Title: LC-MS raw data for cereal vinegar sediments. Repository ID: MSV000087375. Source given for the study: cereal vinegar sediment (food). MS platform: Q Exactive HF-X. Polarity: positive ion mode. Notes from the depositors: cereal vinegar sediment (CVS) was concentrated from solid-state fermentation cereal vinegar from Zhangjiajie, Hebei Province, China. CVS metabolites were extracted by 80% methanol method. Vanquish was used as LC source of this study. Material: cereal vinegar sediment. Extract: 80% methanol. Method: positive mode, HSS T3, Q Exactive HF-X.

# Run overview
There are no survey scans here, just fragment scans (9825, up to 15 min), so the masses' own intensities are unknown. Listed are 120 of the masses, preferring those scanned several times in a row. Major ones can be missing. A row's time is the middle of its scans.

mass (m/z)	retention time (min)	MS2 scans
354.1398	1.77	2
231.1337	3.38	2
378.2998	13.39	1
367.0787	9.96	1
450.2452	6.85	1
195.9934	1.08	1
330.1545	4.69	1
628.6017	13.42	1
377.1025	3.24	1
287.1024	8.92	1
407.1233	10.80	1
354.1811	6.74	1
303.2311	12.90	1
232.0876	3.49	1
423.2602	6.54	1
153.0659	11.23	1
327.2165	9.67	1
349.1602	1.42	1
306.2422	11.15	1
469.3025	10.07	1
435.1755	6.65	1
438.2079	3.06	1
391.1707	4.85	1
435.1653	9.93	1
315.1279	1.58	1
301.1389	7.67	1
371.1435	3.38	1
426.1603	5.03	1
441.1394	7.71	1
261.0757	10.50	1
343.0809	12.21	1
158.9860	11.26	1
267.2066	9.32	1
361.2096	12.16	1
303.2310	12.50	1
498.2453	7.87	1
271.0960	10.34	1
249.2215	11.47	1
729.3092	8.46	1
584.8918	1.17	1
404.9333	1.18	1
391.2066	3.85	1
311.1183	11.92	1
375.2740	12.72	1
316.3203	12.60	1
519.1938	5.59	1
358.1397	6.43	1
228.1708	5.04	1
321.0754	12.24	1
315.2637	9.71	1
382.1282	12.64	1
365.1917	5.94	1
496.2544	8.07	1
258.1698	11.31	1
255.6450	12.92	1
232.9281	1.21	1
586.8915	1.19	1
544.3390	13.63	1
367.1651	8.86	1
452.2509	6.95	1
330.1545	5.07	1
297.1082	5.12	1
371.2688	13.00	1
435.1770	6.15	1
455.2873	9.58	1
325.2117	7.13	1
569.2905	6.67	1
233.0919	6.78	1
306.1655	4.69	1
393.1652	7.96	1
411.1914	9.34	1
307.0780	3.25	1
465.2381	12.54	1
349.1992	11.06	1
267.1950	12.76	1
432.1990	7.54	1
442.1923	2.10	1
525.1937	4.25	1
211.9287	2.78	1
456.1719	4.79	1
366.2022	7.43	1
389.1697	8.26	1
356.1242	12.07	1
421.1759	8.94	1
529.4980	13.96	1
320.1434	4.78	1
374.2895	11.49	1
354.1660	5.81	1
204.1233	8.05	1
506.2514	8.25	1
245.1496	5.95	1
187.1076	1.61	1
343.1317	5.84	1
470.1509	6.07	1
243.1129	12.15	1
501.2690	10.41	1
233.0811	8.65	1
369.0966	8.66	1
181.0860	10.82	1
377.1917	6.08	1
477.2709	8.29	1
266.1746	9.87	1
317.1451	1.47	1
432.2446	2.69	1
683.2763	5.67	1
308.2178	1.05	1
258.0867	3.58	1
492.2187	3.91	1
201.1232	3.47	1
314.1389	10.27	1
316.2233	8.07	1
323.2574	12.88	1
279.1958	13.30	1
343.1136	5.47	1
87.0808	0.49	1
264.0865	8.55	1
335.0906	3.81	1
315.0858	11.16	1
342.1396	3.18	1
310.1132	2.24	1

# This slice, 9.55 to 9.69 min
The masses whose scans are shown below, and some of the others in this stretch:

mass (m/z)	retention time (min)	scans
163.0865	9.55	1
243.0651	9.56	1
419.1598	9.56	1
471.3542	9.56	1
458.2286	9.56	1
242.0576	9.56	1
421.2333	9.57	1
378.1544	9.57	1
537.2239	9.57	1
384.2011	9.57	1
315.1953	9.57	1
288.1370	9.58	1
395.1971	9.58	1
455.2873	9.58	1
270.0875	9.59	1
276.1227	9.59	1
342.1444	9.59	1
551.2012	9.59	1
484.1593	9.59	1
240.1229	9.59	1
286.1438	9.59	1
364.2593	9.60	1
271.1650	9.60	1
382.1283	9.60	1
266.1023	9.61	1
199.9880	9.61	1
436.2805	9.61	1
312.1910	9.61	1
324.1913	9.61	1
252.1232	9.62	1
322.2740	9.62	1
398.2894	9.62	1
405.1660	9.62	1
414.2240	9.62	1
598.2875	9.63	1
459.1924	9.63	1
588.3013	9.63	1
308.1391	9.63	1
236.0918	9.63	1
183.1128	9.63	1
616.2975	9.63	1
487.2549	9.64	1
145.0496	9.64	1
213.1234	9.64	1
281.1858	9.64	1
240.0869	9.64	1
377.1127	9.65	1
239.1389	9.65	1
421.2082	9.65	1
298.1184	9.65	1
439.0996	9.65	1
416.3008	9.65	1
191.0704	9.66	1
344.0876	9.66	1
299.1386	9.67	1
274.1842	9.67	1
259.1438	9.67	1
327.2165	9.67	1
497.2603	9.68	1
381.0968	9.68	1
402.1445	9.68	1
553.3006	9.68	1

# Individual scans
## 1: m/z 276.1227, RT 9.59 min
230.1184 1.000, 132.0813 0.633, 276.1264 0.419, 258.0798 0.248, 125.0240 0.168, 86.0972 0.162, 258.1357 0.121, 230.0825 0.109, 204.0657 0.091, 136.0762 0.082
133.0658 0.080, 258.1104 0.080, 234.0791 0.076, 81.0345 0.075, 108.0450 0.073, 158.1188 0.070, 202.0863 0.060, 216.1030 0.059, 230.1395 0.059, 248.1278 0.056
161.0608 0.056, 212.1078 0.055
The ion is C15H18NO4+.
Fragment ions: m/z 276.1264 precursor; m/z 230.1184 C14H16NO2+ (CH2O2 lost); m/z 230.0825 C13H12NO3+ (C2H6O lost); m/z 216.1030 C13H14NO2+ (C2H4O2 lost); m/z 212.1078 C14H14NO+ (CH2O2 + H2O lost); m/z 204.0657 C11H10NO3+ (C4H8O lost); m/z 202.0863 C12H12NO2+ (C3H6O2 lost); m/z 161.0608 C10H9O2+; m/z 136.0762 C8H10NO+; m/z 133.0658 C9H9O+; m/z 132.0813 C9H10N+; m/z 125.0240 C6H5O3+; m/z 108.0450 C6H6NO+; m/z 86.0972 C5H12N+; m/z 81.0345 C5H5O+

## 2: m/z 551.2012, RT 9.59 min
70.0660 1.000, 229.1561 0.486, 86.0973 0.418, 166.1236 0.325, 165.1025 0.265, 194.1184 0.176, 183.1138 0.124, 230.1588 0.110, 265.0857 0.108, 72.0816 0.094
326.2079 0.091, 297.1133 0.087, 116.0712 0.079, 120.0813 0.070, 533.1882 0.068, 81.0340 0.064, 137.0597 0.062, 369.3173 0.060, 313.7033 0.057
By mass alone: 166.1236 C10H16NO+, 120.0813 C8H10N+, 116.0712 C5H10NO2+, 86.0973 C5H12N+, 81.0340 C5H5O+, 72.0816 C4H10N+, 70.0660 C4H8N+. Tentative formulas, best first: C21H35N4O11S+ 0.24. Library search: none.

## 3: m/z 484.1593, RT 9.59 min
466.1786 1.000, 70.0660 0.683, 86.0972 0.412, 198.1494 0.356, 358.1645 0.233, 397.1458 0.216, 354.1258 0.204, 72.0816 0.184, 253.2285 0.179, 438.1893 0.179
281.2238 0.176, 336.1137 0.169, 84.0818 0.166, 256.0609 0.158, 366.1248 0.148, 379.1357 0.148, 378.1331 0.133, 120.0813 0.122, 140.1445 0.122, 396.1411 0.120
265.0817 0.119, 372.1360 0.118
By mass alone: 140.1445 C9H18N+, 120.0813 C8H10N+, 86.0972 C5H12N+, 84.0818 C5H10N+, 72.0816 C4H10N+, 70.0660 C4H8N+. Formula: undetermined. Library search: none.

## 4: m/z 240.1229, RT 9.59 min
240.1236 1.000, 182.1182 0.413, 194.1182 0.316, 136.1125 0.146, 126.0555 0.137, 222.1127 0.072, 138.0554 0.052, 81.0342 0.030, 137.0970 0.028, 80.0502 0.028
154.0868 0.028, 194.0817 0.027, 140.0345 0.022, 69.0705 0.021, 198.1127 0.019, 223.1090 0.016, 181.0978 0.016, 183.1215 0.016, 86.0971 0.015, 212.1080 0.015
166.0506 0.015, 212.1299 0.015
Likely formula C12H17NO4 ([M+H]+, ion C12H18NO4+). Likely class: Carboxylic acids and derivatives.
Fragment ions: m/z 240.1236 precursor; m/z 222.1127 C12H16NO3+ (H2O lost); m/z 198.1127 C10H16NO3+ (C2H2O lost); m/z 194.1182 C11H16NO2+ (CH2O2 lost); m/z 194.0817 C10H12NO3+ (C2H6O lost); m/z 182.1182 C10H16NO2+ (C2H2O2 lost); m/z 154.0868 C8H12NO2+ (C4H6O2 lost); m/z 140.0345 C6H6NO3+; m/z 138.0554 C7H8NO2+; m/z 137.0970 C9H13O+; m/z 136.1125 C9H14N+; m/z 126.0555 C6H8NO2+; m/z 81.0342 C5H5O+; m/z 80.0502 C5H6N+; m/z 69.0705 C5H9+

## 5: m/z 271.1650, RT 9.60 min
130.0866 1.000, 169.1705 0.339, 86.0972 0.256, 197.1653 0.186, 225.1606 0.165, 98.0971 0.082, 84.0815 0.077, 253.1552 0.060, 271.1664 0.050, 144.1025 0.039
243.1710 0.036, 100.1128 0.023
The ion is C13H23N2O4+. Likely class: Carboxylic acids and derivatives.
Fragment ions: m/z 271.1664 precursor; m/z 253.1552 C13H21N2O3+ (H2O lost); m/z 225.1606 C12H21N2O2+ (CH2O2 lost); m/z 197.1653 C11H21N2O+ (C2H2O3 lost); m/z 169.1705 C10H21N2+; m/z 130.0866 C6H12NO2+; m/z 98.0971 C6H12N+; m/z 86.0972 C5H12N+; m/z 84.0815 C5H10N+

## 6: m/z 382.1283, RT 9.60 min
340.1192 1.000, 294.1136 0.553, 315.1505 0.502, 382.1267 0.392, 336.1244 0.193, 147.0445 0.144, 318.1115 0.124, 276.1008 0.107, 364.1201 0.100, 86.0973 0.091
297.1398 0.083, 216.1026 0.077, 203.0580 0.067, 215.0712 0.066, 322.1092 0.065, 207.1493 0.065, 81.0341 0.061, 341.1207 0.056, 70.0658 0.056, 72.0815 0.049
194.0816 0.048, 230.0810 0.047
The ion is C21H20NO6+.
Fragment ions: m/z 382.1267 precursor; m/z 364.1201 C21H18NO5+ (H2O lost); m/z 340.1192 C19H18NO5+ (C2H2O lost); m/z 336.1244 C20H18NO4+ (CH2O2 lost); m/z 322.1092 C19H16NO4+ (C2H4O2 lost); m/z 318.1115 C17H18O6+•; m/z 294.1136 C18H16NO3+ (C3H4O3 lost); m/z 276.1008 C15H16O5+•; m/z 216.1026 C13H14NO2+; m/z 215.0712 C13H11O3+; m/z 194.0816 C10H12NO3+; m/z 147.0445 C9H7O2+; m/z 86.0973 C5H12N+; m/z 81.0341 C5H5O+; m/z 72.0815 C4H10N+; m/z 70.0658 C4H8N+

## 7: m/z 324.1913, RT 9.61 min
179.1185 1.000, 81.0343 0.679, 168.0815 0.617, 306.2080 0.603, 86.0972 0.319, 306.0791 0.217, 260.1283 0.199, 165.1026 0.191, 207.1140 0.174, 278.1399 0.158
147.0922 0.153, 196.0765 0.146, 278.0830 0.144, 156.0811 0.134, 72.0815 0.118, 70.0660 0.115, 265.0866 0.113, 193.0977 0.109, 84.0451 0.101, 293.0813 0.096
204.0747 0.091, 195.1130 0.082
By mass alone: 147.0922 C9H11N2+, 86.0972 C5H12N+, 84.0451 C4H6NO+, 81.0343 C5H5O+, 72.0815 C4H10N+, 70.0660 C4H8N+. Tentative formulas, best first: C16H26N3O4+ 0.45. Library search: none.

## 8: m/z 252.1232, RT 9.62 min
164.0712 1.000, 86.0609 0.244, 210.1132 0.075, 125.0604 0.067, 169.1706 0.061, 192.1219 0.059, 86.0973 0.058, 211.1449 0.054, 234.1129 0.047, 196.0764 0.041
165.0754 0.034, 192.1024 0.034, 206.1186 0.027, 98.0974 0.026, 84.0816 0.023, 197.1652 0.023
Likely formula C13H17NO4 ([M+H]+, ion C13H18NO4+).
Fragment ions: m/z 234.1129 C13H16NO3+ (H2O lost); m/z 210.1132 C11H16NO3+ (C2H2O lost); m/z 164.0712 C9H10NO2+ (C4H8O2 lost); m/z 125.0604 C7H9O2+; m/z 86.0973 C5H12N+; m/z 86.0609 C4H8NO+

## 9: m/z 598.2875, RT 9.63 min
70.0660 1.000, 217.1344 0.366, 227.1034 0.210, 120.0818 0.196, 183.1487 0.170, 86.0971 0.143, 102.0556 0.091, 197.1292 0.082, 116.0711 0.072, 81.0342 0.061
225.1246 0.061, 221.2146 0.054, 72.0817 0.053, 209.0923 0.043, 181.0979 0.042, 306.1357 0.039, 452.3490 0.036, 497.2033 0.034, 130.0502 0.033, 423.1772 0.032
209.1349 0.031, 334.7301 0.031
Likely formula C30H39N5O8 ([M+H]+, ion C30H40N5O8+). Likely class: Carboxylic acids and derivatives.
Fragment ions: m/z 227.1034 C10H15N2O4+; m/z 225.1246 C11H17N2O3+; m/z 217.1344 C13H17N2O+; m/z 209.0923 C10H13N2O3+; m/z 197.1292 C10H17N2O2+; m/z 181.0979 C9H13N2O2+; m/z 120.0818 C8H10N+; m/z 116.0711 C5H10NO2+; m/z 102.0556 C4H8NO2+; m/z 86.0971 C5H12N+; m/z 81.0342 C5H5O+; m/z 72.0817 C4H10N+; m/z 70.0660 C4H8N+

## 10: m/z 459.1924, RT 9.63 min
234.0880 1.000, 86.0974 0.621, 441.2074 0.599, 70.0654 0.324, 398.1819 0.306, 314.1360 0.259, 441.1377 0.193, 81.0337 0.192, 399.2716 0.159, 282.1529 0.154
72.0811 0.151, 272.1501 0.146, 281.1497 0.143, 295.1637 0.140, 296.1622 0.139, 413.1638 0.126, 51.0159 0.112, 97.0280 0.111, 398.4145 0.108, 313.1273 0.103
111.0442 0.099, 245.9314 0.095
By mass alone: 86.0974 C5H12N+, 81.0337 C5H5O+, 72.0811 C4H10N+, 70.0654 C4H8N+. Formula: undetermined. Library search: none.

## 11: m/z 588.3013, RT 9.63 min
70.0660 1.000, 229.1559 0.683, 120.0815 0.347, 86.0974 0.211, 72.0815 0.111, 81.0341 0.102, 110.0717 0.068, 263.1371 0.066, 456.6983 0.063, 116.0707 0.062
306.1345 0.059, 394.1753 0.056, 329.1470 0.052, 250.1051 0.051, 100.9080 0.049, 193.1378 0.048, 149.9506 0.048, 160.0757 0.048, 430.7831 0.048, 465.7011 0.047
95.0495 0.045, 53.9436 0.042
By mass alone: 120.0815 C8H10N+, 116.0707 C5H10NO2+, 110.0717 C5H8N3+, 86.0974 C5H12N+, 81.0341 C5H5O+, 72.0815 C4H10N+, 70.0660 C4H8N+. Formula: undetermined. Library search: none.

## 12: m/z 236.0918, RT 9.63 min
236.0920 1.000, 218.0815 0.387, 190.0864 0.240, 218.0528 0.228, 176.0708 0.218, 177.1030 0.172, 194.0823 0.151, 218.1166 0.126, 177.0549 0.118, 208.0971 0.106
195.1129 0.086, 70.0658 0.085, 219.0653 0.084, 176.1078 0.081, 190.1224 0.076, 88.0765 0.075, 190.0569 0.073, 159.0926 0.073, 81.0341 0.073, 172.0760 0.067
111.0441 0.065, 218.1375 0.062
The ion is C12H14NO4+.
Fragment ions: m/z 236.0920 precursor; m/z 219.0653 C12H11O4+ (NH3 lost); m/z 218.0815 C12H12NO3+ (H2O lost); m/z 208.0971 C11H14NO3+ (CO lost); m/z 194.0823 C10H12NO3+ (C2H2O lost); m/z 190.0864 C11H12NO2+ (CH2O2 lost); m/z 177.0549 C10H9O3+ (C2H5NO lost); m/z 176.0708 C10H10NO2+ (C2H4O2 lost); m/z 172.0760 C11H10NO+ (CH2O2 + H2O lost); m/z 111.0441 C6H7O2+; m/z 88.0765 C4H10NO+; m/z 81.0341 C5H5O+; m/z 70.0658 C4H8N+

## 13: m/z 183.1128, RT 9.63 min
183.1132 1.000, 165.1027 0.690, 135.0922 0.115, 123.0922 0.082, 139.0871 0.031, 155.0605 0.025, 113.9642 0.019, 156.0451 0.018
The ion is C9H15N2O2+.
Fragment ions: m/z 183.1132 precursor; m/z 165.1027 C9H13N2O+ (H2O lost); m/z 139.0871 C7H11N2O+ (C2H4O lost); m/z 135.0922 C8H11N2+ (CH4O2 lost); m/z 123.0922 C7H11N2+ (C2H4O2 lost)

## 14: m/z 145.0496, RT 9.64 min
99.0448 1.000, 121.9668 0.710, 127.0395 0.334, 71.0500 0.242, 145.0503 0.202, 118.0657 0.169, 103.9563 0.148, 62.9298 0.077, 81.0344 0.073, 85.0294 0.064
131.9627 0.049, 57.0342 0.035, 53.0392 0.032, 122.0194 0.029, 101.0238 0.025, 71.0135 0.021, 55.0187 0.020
The ion is C6H9O4+.
Fragment ions: m/z 145.0503 precursor; m/z 127.0395 C6H7O3+ (H2O lost); m/z 99.0448 C5H7O2+ (CH2O2 lost); m/z 85.0294 C4H5O2+ (C2H4O2 lost); m/z 81.0344 C5H5O+ (CH2O2 + H2O lost); m/z 71.0500 C4H7O+ (C2H2O3 lost)

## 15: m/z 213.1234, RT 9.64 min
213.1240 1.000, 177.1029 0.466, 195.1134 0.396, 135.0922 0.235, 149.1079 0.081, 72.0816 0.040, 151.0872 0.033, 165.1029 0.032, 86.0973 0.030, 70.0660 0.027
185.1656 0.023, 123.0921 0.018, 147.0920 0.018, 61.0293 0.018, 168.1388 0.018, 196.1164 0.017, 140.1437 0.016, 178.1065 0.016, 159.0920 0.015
The ion is C10H17N2O3+. Likely class: Diazines.
Fragment ions: m/z 213.1240 precursor; m/z 195.1134 C10H15N2O2+ (H2O lost); m/z 177.1029 C10H13N2O+ (2 H2O lost); m/z 165.1029 C9H13N2O+ (CH4O2 lost); m/z 151.0872 C8H11N2O+ (C2H6O2 lost); m/z 149.1079 C9H13N2+ (CH2O2 + H2O lost); m/z 135.0922 C8H11N2+ (C2H6O3 lost); m/z 86.0973 C5H12N+; m/z 72.0816 C4H10N+; m/z 70.0660 C4H8N+

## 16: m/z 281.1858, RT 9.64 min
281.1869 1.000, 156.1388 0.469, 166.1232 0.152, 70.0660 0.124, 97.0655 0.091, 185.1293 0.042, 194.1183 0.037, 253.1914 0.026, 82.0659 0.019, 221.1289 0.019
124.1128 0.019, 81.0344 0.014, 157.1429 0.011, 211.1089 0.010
Likely formula C15H24N2O3 ([M+H]+, ion C15H25N2O3+). Likely class: Carboxylic acids and derivatives.
Fragment ions: m/z 281.1869 precursor; m/z 253.1914 C14H25N2O2+ (CO lost); m/z 194.1183 C11H16NO2+ (C4H9NO lost); m/z 185.1293 C9H17N2O2+ (C6H8O lost); m/z 166.1232 C10H16NO+; m/z 156.1388 C9H18NO+; m/z 97.0655 C6H9O+; m/z 82.0659 C5H8N+; m/z 70.0660 C4H8N+

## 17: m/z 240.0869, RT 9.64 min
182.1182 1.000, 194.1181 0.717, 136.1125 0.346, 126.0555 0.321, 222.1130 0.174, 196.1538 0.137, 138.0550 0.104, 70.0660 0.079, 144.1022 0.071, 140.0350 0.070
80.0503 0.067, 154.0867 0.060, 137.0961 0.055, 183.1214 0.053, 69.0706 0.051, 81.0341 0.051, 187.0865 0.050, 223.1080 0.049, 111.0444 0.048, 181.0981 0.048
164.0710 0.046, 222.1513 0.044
Best ion formula, uncertain: C11H14NO5+. The call may need more than this one scan.

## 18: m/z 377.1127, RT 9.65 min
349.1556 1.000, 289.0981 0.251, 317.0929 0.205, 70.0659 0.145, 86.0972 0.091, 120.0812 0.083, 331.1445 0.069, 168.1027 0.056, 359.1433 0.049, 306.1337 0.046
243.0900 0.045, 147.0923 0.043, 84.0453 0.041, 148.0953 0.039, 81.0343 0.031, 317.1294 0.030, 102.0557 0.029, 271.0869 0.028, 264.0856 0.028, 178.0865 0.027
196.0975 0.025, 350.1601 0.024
Best ion formula, uncertain: C21H17N2O5+. A better scan would help confirm this.

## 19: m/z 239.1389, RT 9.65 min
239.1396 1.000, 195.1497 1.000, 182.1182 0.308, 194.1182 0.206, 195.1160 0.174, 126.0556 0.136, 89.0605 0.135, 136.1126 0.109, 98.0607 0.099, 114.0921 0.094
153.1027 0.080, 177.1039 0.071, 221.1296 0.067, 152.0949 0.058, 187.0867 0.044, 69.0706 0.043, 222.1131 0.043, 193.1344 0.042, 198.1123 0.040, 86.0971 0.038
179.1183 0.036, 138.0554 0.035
The ion is C12H19N2O3+.
Fragment ions: m/z 239.1396 precursor; m/z 222.1131 C12H16NO3+ (NH3 lost); m/z 221.1296 C12H17N2O2+ (H2O lost); m/z 195.1497 C11H19N2O+ (CO2 lost); m/z 194.1182 C11H16NO2+ (CH3NO lost); m/z 193.1344 C11H17N2O+ (CH2O2 lost); m/z 187.0867 C11H11N2O+; m/z 182.1182 C10H16NO2+ (C2H3NO lost); m/z 177.1039 C10H13N2O+ (C2H6O2 lost); m/z 153.1027 C8H13N2O+ (C4H6O2 lost); m/z 136.1126 C9H14N+; m/z 126.0556 C6H8NO2+; m/z 114.0921 C6H12NO+; m/z 98.0607 C5H8NO+; m/z 69.0706 C5H9+

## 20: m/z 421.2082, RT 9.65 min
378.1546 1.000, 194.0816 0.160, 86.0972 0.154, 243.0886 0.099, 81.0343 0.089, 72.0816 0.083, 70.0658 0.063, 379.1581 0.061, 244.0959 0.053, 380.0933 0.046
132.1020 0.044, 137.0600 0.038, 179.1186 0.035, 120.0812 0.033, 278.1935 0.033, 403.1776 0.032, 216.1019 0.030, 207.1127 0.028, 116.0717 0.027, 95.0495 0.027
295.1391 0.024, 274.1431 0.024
By mass alone: 86.0972 C5H12N+, 81.0343 C5H5O+, 72.0816 C4H10N+, 70.0658 C4H8N+. Tentative formulas, best first: C20H29N4O6+ 0.21. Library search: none.

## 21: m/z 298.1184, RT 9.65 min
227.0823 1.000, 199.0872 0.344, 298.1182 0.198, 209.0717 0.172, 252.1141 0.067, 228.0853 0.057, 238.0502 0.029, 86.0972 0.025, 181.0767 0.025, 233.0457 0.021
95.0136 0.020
Tentatively Cc1nc(C(=O)NC(C)C(=O)O)cc2c1[nH]c1ccccc12 (C16H15N3O3, [M+H]+).
Fragment ions: m/z 298.1182 precursor; m/z 252.1141 C15H14N3O+ (CH2O2 lost); m/z 227.0823 C13H11N2O2+ (C3H5NO lost); m/z 209.0717 C13H9N2O+ (C3H7NO2 lost); m/z 199.0872 C12H11N2O+ (C4H5NO2 lost)
Candidates for C16H15N3O3 [M+H]+, with the chance of each: Cc1nc(C(=O)NC(C)C(=O)O)cc2c1[nH]c1ccccc12: 57%; something else: 43%

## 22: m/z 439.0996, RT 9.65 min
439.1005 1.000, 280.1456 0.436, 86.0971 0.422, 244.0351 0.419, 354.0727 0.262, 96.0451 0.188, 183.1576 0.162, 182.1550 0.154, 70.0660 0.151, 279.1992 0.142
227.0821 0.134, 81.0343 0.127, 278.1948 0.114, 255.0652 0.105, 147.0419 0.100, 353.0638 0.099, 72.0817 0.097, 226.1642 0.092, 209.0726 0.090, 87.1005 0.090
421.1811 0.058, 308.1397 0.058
By mass alone: 96.0451 C5H6NO+, 86.0971 C5H12N+, 81.0343 C5H5O+, 72.0817 C4H10N+, 70.0660 C4H8N+. Formula: undetermined. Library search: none.

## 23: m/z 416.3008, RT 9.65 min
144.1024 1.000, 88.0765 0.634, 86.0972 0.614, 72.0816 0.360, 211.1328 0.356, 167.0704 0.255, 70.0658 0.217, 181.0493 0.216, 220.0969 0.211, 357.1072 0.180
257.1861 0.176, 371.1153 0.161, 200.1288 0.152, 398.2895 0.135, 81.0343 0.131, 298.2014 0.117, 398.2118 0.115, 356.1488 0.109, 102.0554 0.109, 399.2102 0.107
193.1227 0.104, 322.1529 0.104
Likely formula C22H41NO6 ([M+H]+, ion C22H42NO6+).
Fragment ions: m/z 298.2014 C16H28NO4+; m/z 220.0969 C12H14NO3+; m/z 200.1288 C10H18NO3+; m/z 193.1227 C12H17O2+; m/z 167.0704 C9H11O3+; m/z 144.1024 C7H14NO2+; m/z 102.0554 C4H8NO2+; m/z 88.0765 C4H10NO+; m/z 86.0972 C5H12N+; m/z 81.0343 C5H5O+; m/z 72.0816 C4H10N+; m/z 70.0658 C4H8N+

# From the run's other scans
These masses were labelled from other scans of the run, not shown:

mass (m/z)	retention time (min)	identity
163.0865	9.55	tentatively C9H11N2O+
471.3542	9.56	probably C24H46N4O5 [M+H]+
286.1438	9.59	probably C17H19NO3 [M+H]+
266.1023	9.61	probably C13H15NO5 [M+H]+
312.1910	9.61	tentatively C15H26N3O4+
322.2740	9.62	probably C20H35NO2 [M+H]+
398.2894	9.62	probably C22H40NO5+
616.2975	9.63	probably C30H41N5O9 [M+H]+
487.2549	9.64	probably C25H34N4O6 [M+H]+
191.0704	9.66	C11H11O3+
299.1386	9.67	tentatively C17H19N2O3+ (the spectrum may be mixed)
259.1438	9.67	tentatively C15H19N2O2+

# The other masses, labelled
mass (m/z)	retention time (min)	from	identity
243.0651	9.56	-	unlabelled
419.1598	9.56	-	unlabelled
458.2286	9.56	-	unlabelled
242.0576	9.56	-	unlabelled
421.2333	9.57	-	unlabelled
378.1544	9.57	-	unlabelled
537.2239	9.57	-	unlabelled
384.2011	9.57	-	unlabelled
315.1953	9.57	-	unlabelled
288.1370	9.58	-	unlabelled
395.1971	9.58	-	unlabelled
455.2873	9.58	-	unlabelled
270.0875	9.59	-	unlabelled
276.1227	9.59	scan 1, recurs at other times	C15H18NO4+ (perhaps background, or a peak's tail)
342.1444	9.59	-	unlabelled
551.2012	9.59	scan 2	unlabelled
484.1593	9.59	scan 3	unlabelled
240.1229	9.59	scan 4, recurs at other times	probably C12H17NO4 [M+H]+ (perhaps background, or a peak's tail)
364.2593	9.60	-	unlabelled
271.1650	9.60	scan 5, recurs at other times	C13H23N2O4+ (perhaps background, or a peak's tail)
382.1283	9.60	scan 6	C21H20NO6+
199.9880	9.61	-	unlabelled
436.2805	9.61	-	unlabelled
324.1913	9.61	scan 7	unlabelled
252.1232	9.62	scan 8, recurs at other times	probably C13H17NO4 [M+H]+ (perhaps background, or a peak's tail)
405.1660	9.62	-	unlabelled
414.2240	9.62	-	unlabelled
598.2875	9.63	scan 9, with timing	probably [M+H-H2O]+ of the molecule that gives 616.2975 (C30H41N5O9)
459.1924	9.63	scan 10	unlabelled
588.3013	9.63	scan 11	unlabelled
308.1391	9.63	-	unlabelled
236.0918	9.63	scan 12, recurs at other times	C12H14NO4+ (perhaps background, or a peak's tail)
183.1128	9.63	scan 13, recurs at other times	C9H15N2O2+ (perhaps background, or a peak's tail)
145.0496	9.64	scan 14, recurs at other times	C6H9O4+ (perhaps background, or a peak's tail)
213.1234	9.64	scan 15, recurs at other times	C10H17N2O3+ (perhaps background, or a peak's tail)
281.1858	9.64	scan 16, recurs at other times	probably C15H24N2O3 [M+H]+ (perhaps background, or a peak's tail)
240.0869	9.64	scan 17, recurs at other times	tentatively C11H14NO5+ (perhaps background, or a peak's tail)
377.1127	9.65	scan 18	tentatively C21H17N2O5+
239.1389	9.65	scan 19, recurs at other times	C12H19N2O3+ (perhaps background, or a peak's tail)
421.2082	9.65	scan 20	unlabelled
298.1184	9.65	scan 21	tentatively Cc1nc(C(=O)NC(C)C(=O)O)cc2c1[nH]c1ccccc12, C16H15N3O3 [M+H]+
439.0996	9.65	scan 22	unlabelled
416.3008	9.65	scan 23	probably C22H41NO6 [M+H]+
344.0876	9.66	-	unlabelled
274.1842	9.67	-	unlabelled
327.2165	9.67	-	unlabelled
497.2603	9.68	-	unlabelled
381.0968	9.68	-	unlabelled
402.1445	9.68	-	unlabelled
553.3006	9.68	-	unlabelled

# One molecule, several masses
- At 9.63 min, 2 masses probably come from one molecule, C30H41N5O9: 616.2975 [M+H]+ and 598.2875 [M+H-H2O]+.